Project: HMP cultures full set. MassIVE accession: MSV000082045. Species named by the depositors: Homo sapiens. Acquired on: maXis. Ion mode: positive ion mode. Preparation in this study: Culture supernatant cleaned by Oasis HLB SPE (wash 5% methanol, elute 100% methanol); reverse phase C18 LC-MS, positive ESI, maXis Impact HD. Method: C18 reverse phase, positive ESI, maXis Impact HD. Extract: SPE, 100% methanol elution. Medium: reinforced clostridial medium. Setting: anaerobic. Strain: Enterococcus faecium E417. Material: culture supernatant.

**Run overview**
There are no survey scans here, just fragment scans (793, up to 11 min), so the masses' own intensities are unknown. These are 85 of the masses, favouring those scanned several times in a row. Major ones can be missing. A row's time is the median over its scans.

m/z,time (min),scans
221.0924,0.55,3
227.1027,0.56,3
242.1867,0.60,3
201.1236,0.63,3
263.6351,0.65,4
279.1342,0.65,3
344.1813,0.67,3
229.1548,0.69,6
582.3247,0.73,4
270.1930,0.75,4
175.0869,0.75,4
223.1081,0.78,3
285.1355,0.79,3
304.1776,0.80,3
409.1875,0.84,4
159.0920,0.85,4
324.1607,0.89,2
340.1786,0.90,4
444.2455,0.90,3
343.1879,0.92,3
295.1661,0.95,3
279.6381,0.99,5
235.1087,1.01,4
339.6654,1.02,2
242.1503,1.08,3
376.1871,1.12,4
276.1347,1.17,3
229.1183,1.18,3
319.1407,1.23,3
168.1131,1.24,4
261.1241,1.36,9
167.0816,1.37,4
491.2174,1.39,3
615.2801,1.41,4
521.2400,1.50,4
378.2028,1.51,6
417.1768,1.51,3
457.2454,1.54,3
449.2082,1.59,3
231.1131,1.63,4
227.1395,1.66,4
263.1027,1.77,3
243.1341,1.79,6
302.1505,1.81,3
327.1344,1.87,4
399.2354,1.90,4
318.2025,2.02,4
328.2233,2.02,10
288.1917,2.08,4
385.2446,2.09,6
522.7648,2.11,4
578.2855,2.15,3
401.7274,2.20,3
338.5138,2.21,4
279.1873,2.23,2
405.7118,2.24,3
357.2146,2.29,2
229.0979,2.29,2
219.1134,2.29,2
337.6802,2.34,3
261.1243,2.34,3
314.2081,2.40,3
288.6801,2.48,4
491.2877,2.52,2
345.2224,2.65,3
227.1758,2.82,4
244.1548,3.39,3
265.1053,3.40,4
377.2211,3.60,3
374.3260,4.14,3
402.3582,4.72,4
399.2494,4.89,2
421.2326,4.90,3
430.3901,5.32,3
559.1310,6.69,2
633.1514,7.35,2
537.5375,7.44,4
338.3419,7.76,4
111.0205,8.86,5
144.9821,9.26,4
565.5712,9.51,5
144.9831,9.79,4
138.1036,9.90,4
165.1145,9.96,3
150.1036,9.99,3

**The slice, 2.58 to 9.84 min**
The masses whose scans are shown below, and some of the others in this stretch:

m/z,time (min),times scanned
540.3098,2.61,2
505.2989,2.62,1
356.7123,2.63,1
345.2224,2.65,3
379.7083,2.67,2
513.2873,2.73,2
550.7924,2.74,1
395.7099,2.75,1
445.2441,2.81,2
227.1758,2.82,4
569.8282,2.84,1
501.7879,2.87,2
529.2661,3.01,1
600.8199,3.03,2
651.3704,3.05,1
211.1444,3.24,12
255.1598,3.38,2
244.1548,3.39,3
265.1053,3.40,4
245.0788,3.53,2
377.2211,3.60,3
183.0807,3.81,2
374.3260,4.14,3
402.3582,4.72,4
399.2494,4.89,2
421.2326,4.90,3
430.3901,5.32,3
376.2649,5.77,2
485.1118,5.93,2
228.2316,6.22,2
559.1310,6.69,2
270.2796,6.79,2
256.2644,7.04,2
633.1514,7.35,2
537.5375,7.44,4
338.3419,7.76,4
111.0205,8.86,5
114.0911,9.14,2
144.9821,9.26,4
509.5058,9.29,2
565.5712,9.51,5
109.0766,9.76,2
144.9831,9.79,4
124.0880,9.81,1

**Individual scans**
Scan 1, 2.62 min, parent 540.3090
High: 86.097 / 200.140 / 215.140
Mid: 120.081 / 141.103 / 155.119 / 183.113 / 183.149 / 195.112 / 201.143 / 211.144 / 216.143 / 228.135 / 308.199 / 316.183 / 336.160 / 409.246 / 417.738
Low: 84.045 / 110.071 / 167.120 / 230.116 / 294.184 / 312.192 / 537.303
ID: Low-mass fragments fit 141.103 C7H13N2O+, 120.081 C8H10N+, 86.097 C5H12N+. Often a marker: 86.097 (leucine or isoleucine immonium); isomers are possible.

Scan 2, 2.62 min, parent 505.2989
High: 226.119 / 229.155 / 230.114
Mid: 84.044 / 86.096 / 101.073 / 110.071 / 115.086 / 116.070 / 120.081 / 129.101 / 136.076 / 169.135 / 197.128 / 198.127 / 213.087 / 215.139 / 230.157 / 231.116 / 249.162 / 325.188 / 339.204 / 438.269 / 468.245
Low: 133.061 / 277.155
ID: Ion formula probably C26H41N4O6+.
Peak formulas, by exact mass: m/z 84.044 C4H6NO+; m/z 86.096 C5H12N+; m/z 110.071 C5H8N3+; m/z 115.086 C5H11N2O+; m/z 116.070 C5H10NO2+; m/z 120.081 C8H10N+; m/z 129.101 C6H13N2O+; m/z 133.061 C4H9N2O3+; m/z 136.076 C8H10NO+; m/z 197.128 C10H17N2O2+; m/z 198.127 C14H16N+; m/z 213.087 C9H13N2O4+; m/z 215.139 C10H19N2O3+; m/z 226.119 C10H16N3O3+; m/z 229.155 C11H21N2O3+; m/z 249.162 C19H21+; m/z 277.155 C15H21N2O3+

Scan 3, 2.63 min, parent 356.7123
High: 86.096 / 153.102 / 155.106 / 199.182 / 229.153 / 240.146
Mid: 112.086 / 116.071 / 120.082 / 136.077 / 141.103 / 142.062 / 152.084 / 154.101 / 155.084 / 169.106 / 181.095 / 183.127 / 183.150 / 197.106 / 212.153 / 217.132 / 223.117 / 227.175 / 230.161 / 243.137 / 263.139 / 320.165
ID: Low-mass fragments fit 141.103 C7H13N2O+, 116.071 C5H10NO2+, 86.096 C5H12N+. Often a marker: 86.096 (leucine or isoleucine immonium); isomers are possible.

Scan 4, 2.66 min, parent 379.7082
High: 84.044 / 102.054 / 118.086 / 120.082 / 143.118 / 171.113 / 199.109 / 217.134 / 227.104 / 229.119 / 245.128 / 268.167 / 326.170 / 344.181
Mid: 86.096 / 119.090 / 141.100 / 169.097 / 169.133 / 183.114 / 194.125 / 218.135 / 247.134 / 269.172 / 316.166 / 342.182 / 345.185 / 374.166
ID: Low-mass fragments fit 143.118 C7H15N2O+, 120.082 C8H10N+, 118.086 C5H12NO2+, 102.054 C4H8NO2+, 86.096 C5H12N+, 84.044 C4H6NO+. Often a marker: 120.082 (phenylalanine immonium), 84.044 (glutamate or glutamine fragment); isomers are possible.

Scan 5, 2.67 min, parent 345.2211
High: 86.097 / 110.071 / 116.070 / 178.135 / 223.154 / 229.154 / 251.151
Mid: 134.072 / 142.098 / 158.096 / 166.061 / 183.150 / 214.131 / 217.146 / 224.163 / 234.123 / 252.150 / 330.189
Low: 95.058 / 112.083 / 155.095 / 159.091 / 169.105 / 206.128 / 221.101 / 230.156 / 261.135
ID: Probably not a sample metabolite as such: magnesium adduct ion, MgC13H34N2O5Na+.

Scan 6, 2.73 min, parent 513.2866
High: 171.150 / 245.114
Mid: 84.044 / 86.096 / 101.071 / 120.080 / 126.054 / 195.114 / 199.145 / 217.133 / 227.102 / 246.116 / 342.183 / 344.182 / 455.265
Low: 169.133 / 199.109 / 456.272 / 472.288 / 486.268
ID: Low-mass fragments fit 171.150 C9H19N2O+, 101.071 C4H9N2O+, 86.096 C5H12N+, 84.044 C4H6NO+.

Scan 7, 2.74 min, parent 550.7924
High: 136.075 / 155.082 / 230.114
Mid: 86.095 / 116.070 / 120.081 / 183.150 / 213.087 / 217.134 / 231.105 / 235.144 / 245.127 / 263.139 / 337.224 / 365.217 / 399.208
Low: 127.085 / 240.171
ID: Low-mass fragments fit 120.081 C8H10N+, 116.070 C5H10NO2+, 86.095 C5H12N+.

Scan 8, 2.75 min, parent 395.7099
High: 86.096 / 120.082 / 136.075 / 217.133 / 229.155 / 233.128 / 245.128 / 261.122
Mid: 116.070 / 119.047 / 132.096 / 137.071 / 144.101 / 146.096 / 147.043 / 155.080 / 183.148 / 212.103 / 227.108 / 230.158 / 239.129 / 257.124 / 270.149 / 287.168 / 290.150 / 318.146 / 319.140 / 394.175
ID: Low-mass fragments fit 146.096 C10H12N+, 116.070 C5H10NO2+, 86.096 C5H12N+. Often a marker: 86.096 (leucine or isoleucine immonium); isomers are possible.

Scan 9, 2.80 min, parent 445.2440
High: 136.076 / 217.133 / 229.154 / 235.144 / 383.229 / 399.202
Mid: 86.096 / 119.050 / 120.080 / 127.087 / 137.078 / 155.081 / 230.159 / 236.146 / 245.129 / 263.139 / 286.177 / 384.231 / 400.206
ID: Precursor loses C2H6O to 399.202. Low-mass fragments fit 127.087 C6H11N2O+, 86.096 C5H12N+. Ranked ion formulas (unconfirmed): C23H33N4O5+ 0.09.

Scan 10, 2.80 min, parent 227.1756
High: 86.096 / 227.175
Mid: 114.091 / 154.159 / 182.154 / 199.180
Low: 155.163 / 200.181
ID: [M+H]+ of C12H22N2O2; a weak lead is Cyclo(L-leucyl-leucyl), CC(C)CC1NC(=O)C(CC(C)C)NC1=O or something close to it. Class: Carboxylic acids and derivatives.
Peak formulas, by exact mass: m/z 86.096 C5H12N+ (loss of C7H11NO2); m/z 114.091 C6H12NO+ (loss of C6H11NO); m/z 154.159 C10H20N+ (loss of C2H3NO2); m/z 182.154 C11H20NO+ (loss of CH3NO); m/z 199.180 C11H23N2O+ (loss of CO); m/z 227.175 precursor

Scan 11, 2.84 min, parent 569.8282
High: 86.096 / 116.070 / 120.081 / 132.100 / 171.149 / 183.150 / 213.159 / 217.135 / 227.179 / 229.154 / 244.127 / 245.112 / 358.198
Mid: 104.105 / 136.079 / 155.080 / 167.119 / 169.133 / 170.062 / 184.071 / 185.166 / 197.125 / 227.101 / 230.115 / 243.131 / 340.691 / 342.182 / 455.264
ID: Low-mass fragments fit 120.081 C8H10N+, 116.070 C5H10NO2+, 86.096 C5H12N+. Often a marker: 120.081 (phenylalanine immonium); isomers are possible.

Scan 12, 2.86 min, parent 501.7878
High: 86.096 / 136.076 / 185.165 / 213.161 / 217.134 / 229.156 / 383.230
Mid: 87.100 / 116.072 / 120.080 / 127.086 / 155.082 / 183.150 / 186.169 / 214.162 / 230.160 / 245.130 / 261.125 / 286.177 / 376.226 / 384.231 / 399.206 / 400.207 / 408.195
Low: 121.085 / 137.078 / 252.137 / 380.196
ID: Low-mass fragments fit 120.080 C8H10N+, 86.096 C5H12N+. Often a marker: 120.080 (phenylalanine immonium), 86.096 (leucine or isoleucine immonium); isomers are possible.

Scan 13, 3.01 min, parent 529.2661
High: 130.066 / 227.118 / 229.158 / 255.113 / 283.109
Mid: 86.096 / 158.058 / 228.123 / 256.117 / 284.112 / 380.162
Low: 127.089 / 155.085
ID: Ion formula probably C27H37N4O7+. Another ion of the same compound would help confirm this.
Peak formulas, by exact mass: m/z 86.096 C5H12N+; m/z 130.066 C9H8N+; m/z 155.085 C12H11+; m/z 227.118 C14H15N2O+; m/z 229.158 C16H21O+; m/z 255.113 C15H15N2O2+; m/z 283.109 C16H15N2O3+

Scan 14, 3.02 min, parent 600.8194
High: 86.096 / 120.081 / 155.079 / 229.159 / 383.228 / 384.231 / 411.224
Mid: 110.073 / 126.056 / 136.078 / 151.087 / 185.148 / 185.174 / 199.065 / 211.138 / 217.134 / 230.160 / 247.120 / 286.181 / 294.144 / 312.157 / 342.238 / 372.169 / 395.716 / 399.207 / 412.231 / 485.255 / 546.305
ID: Low-mass fragments fit 120.081 C8H10N+, 86.096 C5H12N+. Often a marker: 120.081 (phenylalanine immonium), 86.096 (leucine or isoleucine immonium); isomers are possible.

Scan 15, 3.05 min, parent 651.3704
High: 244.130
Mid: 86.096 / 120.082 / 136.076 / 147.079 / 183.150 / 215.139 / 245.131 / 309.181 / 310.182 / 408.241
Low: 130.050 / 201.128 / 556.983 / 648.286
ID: Likely formula C31H50N6O9 ([M+H]+, ion C31H51N6O9+).
Peak formulas, by exact mass: m/z 86.096 C5H12N+; m/z 130.050 C5H8NO3+; m/z 136.076 C8H10NO+; m/z 147.079 C8H9N3+•; m/z 183.150 C10H19N2O+; m/z 201.128 C14H17O+; m/z 215.139 C10H19N2O3+
Candidates for C31H50N6O9 [M+H]+, with the chance of each: CCCCCC=CC(=O)NC(CO)C(=O)N1CCCC1C(=O)NC(C(=O)N1CCCC1C(=O)NC(CCC(N)=O)C(=O)O)C(C)C (in silico): 14%; other: 86%

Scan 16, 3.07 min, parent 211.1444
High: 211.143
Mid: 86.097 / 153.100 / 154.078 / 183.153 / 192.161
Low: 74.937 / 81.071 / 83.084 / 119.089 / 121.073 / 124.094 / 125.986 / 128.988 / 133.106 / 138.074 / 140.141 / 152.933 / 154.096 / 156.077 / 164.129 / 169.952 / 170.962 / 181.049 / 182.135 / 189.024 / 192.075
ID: Likely formula C11H18N2O2 ([M+H]+, ion C11H19N2O2+).

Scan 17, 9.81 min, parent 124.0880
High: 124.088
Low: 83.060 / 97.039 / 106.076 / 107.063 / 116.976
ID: Ion formula probably C6H10N3+. This scan alone may not settle the call.

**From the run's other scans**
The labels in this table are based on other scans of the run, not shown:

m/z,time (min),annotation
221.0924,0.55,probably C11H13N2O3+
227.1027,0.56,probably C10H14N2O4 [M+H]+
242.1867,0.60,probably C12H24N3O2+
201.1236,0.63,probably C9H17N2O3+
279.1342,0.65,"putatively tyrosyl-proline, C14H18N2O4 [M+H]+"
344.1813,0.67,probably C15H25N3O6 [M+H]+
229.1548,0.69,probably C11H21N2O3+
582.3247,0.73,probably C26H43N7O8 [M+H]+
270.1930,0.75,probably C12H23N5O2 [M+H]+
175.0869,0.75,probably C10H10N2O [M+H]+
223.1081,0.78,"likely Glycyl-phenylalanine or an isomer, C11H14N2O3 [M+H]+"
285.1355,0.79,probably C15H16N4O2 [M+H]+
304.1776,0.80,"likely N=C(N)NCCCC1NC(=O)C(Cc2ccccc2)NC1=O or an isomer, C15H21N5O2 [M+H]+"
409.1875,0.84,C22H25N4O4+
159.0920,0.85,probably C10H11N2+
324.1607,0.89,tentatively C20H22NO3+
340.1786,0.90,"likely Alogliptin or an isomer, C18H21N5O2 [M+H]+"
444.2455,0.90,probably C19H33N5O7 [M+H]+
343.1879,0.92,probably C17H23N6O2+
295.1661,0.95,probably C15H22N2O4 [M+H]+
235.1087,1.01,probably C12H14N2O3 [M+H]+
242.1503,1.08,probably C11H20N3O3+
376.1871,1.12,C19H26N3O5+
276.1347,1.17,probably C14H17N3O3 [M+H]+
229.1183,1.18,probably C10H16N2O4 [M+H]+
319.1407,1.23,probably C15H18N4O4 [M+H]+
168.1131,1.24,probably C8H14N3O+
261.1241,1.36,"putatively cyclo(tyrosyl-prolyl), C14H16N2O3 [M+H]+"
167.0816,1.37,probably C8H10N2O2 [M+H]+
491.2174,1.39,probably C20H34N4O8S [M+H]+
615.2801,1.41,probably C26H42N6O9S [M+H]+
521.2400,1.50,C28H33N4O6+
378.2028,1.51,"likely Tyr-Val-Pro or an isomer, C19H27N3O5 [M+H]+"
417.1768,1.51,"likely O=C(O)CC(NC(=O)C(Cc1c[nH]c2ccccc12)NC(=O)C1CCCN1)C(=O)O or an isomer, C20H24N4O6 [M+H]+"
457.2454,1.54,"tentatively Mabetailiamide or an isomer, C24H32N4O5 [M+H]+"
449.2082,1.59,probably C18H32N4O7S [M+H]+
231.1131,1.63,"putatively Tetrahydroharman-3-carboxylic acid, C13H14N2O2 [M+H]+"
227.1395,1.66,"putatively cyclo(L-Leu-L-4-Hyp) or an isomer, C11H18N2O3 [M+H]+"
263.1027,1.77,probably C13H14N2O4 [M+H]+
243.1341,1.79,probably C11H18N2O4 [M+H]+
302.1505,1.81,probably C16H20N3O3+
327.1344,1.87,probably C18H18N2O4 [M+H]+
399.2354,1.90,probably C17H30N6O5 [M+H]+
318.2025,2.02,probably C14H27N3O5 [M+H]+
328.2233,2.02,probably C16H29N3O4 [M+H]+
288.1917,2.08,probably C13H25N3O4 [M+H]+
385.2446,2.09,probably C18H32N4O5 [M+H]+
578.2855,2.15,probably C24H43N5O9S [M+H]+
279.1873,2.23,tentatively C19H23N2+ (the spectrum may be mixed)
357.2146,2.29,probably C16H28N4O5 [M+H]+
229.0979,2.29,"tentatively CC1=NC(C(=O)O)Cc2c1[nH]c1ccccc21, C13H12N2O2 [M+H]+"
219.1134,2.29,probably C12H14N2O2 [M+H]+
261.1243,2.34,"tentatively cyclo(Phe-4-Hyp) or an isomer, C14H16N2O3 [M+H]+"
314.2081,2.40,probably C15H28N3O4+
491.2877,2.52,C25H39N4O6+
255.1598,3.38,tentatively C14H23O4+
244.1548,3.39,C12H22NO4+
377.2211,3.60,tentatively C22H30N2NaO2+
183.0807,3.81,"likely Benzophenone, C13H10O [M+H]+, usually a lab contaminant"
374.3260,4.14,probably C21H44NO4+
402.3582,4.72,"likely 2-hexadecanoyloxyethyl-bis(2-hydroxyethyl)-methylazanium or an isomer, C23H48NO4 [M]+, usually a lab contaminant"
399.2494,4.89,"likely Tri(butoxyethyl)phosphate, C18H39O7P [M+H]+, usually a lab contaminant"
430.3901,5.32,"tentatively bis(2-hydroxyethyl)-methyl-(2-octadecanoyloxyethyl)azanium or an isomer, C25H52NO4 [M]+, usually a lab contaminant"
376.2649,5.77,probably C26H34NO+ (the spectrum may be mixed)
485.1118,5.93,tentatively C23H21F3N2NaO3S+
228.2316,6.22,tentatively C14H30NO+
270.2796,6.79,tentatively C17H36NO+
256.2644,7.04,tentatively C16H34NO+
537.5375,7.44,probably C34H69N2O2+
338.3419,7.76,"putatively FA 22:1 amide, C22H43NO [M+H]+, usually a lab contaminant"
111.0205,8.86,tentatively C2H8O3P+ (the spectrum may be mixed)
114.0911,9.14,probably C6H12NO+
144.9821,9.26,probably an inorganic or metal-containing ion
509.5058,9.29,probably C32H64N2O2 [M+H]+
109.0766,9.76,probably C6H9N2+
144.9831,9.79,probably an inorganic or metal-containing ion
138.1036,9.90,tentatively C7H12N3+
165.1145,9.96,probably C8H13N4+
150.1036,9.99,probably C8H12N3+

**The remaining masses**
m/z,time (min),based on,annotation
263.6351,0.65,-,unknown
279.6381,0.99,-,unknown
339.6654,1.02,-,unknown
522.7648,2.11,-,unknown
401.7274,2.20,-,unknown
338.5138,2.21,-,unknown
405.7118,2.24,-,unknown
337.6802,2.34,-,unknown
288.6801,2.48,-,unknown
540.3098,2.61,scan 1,unknown
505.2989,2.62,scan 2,tentatively C26H41N4O6+
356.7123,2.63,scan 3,unknown
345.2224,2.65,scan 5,probably a magnesium adduct ion
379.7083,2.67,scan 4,unknown
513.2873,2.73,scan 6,unknown
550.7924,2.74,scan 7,unknown
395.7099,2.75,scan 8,unknown
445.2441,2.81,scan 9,unknown
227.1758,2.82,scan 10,"tentatively Cyclo(L-leucyl-leucyl) or an isomer, C12H22N2O2 [M+H]+"
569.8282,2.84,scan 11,unknown
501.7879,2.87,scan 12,unknown
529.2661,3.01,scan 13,tentatively C27H37N4O7+
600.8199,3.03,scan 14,unknown
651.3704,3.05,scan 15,probably C31H50N6O9 [M+H]+
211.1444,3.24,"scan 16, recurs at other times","probably C11H18N2O2 [M+H]+ (perhaps background, or a peak's tail)"
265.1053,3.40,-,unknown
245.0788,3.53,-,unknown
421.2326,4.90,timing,"probably [M+Na]+ of the molecule that gives 399.2494 (likely Tri(butoxyethyl)phosphate), usually a lab contaminant"
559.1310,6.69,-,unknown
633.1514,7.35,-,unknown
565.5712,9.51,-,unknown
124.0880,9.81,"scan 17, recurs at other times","tentatively C6H10N3+ (perhaps background, or a peak's tail)"

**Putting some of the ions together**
- At 4.89 min, 2 masses probably come from one molecule, likely Tri(butoxyethyl)phosphate (C18H39O7P), usually a lab contaminant: 399.2494 [M+H]+ and 421.2326 [M+Na]+.